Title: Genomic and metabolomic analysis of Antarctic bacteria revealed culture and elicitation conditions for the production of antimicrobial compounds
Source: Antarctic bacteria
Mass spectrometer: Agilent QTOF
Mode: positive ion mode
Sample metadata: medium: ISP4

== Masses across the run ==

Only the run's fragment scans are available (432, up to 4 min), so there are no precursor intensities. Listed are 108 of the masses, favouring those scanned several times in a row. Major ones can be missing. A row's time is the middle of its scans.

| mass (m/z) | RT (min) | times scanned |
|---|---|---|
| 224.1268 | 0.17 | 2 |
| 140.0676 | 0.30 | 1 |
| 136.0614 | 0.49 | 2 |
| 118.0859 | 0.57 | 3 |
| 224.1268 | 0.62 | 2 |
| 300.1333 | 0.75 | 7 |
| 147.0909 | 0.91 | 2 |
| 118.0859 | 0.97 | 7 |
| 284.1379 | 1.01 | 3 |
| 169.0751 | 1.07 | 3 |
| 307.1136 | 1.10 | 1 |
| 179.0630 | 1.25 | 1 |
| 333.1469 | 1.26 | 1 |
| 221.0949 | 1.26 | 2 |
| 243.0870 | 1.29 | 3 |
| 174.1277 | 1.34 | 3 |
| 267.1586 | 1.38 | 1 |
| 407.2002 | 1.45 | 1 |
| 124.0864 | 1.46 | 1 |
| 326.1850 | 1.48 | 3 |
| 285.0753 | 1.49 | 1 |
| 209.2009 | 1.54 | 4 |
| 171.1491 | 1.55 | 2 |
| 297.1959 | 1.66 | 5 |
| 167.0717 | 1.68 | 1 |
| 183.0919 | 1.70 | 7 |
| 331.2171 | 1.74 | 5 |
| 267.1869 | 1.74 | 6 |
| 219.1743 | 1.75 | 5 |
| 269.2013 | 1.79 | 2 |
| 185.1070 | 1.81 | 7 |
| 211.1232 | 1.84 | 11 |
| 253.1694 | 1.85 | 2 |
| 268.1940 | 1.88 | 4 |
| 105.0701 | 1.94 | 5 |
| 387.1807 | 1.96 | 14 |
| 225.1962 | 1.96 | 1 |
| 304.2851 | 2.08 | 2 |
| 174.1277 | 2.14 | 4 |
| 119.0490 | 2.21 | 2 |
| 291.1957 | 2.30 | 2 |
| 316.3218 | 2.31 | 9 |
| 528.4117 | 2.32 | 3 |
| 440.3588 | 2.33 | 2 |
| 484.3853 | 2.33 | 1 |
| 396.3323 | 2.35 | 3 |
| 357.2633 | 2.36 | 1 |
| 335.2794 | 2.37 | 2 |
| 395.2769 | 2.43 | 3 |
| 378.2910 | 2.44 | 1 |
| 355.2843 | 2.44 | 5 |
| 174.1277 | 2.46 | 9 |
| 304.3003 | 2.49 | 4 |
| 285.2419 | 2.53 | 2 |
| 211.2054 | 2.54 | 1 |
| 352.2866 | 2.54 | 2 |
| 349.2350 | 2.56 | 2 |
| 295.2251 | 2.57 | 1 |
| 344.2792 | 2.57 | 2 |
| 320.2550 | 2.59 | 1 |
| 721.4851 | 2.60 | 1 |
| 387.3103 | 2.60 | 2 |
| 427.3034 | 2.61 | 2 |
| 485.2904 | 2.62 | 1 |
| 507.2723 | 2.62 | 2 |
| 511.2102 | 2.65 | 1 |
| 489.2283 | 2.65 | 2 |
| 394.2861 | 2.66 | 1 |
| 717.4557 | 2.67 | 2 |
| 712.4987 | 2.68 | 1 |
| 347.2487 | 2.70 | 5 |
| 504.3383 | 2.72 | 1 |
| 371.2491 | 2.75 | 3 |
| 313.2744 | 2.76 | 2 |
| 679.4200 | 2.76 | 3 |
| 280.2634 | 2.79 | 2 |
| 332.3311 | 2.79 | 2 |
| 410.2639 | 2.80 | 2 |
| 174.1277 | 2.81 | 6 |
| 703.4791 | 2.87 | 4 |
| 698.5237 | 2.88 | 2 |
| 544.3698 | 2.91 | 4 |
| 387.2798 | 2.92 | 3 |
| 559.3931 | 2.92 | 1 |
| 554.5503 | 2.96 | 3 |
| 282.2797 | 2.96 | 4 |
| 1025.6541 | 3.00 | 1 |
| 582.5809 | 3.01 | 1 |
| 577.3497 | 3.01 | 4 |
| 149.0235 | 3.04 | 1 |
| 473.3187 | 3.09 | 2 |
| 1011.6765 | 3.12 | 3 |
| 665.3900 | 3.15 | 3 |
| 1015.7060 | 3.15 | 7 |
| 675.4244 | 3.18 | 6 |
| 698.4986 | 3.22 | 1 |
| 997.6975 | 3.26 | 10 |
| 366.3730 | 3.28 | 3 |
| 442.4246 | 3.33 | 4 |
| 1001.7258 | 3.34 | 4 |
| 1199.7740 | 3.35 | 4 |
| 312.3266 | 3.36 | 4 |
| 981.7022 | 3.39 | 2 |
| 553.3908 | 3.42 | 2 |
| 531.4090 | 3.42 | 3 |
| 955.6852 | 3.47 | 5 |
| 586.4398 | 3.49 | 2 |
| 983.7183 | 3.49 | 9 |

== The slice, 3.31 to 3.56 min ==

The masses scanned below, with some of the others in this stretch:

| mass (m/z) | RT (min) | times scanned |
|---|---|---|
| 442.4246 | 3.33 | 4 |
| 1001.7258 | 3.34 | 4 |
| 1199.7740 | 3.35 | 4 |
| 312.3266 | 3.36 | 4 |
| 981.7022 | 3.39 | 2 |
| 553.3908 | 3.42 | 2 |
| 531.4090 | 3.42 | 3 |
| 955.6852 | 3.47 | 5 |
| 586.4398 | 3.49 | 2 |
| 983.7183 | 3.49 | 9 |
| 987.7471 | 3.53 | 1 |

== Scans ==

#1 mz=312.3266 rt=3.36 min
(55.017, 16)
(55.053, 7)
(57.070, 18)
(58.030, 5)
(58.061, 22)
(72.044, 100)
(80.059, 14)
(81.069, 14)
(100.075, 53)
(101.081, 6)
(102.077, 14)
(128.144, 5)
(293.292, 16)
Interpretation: Ion C20H42NO+, likely [M+H]+ of C20H41NO; structure open. Estimated probability 0.89. Likely class: Fatty Acyls.
Fragment ions: 128.144: C8H18N+; 100.075: C5H10NO+; 81.069: C6H9+; 72.044: C3H6NO+; 58.030: C2H4NO+; 57.070: C4H9+; 55.053: C4H7+; 55.017: C3H3O+

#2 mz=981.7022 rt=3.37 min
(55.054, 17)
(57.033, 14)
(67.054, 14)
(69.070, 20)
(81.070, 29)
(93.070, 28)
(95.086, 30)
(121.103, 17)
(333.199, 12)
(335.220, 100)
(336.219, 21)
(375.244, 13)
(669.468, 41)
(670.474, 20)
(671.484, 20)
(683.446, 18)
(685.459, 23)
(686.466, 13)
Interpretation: Ion formula probably C57H98NaO11+.
Fragment ions: 333.199: C18H30NaO4+; 95.086: C7H11+; 93.070: C7H9+; 81.070: C6H9+; 69.070: C5H9+; 67.054: C5H7+; 57.033: C3H5O+; 55.054: C4H7+

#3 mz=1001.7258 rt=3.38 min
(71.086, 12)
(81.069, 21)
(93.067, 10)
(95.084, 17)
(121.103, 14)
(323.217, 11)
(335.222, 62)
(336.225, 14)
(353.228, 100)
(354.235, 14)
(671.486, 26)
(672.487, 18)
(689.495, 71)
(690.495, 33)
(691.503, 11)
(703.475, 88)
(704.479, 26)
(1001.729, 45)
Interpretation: Ion formula probably C57H102NaO12+.
Fragment ions: 1001.729: C57H102NaO12+ precursor; 335.222: C20H31O4+; 323.217: C17H32NaO4+; 71.086: C5H11+

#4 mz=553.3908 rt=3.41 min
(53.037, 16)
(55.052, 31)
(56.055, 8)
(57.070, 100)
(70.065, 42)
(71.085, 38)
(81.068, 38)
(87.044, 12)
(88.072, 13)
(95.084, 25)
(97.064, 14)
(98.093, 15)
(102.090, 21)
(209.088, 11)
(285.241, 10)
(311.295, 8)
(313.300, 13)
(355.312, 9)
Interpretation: Fragments with one fitting formula: 87.044 C4H7O2+, 71.085 C5H11+, 70.065 C4H8N+, 57.070 C4H9+. Often a marker: 70.065 (proline immonium); isomers are possible.

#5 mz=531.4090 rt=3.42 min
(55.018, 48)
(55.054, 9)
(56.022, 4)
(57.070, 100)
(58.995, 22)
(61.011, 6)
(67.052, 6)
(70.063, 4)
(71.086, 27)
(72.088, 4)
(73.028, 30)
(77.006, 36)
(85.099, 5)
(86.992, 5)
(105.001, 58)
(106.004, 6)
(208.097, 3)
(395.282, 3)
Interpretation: Ion C30H59O5S+, likely [M+H]+ of C30H58O5S; structure open. Estimated probability 0.75. Likely class: Carboxylic acids and derivatives.
Structure candidates for C30H58O5S [M+H]+, most likely first: 0.27 Didodecyl 3,3'-sulphinylbispropionate, CCCCCCCCCCCCOC(=O)CC[S+]([O-])CCC(=O)OCCCCCCCCCCCC; 0.73 not listed
Fragment ions: 105.001: C3H5O2S+; 85.099: C6H13+; 77.006: C2H5OS+; 73.028: C3H5O2+; 71.086: C5H11+; 61.011: C2H5S+; 58.995: C2H3S+; 57.070: C4H9+; 55.054: C4H7+; 55.018: C3H3O+

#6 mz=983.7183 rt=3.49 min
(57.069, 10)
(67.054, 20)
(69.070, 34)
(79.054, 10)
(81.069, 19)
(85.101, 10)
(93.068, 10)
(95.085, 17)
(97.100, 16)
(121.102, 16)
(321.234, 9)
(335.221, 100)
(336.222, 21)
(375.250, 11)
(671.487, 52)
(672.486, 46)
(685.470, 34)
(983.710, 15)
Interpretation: Ion C57H100NaO11+, likely [M+Na]+ of C57H100O11; structure open. Estimated probability 0.93.
Fragment ions: 983.710: C57H100NaO11+ precursor; 121.102: C9H13+; 97.100: C7H13+; 95.085: C7H11+; 85.101: C6H13+; 81.069: C6H9+; 79.054: C6H7+; 69.070: C5H9+; 67.054: C5H7+; 57.069: C4H9+

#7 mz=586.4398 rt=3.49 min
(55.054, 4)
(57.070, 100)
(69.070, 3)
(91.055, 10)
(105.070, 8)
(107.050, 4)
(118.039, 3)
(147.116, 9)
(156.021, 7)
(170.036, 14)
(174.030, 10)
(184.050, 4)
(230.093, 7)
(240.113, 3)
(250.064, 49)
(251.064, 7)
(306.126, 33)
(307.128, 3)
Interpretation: Ion formula probably C36H61NO3P+. Estimated probability 0.54. Likely class: Benzene and substituted derivatives.
Fragment ions: 230.093: C10H17NO3P+; 174.030: C6H9NO3P+; 147.116: C11H15+; 105.070: C8H9+; 91.055: C7H7+; 57.070: C4H9+; 55.054: C4H7+

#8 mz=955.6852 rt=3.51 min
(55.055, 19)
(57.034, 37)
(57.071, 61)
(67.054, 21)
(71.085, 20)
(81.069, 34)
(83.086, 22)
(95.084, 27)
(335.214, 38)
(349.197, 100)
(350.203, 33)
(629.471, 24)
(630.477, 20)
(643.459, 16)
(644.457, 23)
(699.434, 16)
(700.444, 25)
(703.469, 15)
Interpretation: Ion formula probably C55H96NaO11+.
Fragment ions: 643.459: C39H63O7+; 83.086: C6H11+; 81.069: C6H9+; 71.085: C5H11+; 67.054: C5H7+; 57.071: C4H9+; 57.034: C3H5O+; 55.055: C4H7+

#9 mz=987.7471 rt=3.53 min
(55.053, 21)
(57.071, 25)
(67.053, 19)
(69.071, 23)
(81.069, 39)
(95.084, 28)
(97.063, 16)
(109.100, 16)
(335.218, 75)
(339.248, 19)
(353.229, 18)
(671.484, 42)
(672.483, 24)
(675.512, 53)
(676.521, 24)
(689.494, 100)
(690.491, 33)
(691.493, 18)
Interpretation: Fragments with one fitting formula: 69.071 C5H9+, 57.071 C4H9+, 55.053 C4H7+.

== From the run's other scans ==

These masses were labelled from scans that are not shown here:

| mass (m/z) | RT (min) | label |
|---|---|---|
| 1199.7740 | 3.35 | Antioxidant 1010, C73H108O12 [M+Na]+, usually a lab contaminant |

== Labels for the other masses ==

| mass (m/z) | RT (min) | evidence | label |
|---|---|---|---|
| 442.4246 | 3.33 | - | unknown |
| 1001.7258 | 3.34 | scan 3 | tentatively C57H102NaO12+ |
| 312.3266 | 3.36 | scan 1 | probably C20H41NO [M+H]+ |
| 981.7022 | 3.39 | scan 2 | tentatively C57H98NaO11+ |
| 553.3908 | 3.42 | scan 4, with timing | probably [M+Na]+ of the molecule that gives 531.4090 (C30H58O5S) |
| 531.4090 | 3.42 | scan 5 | probably C30H58O5S [M+H]+ |
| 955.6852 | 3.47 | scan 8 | tentatively C55H96NaO11+ |
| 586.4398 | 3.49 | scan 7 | tentatively C36H61NO3P+ |
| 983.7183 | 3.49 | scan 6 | probably C57H100O11 [M+Na]+ |
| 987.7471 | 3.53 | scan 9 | unknown |

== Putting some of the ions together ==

- At 3.42 min, 2 masses probably come from one molecule, C30H58O5S: 531.4090 [M+H]+ and 553.3908 [M+Na]+.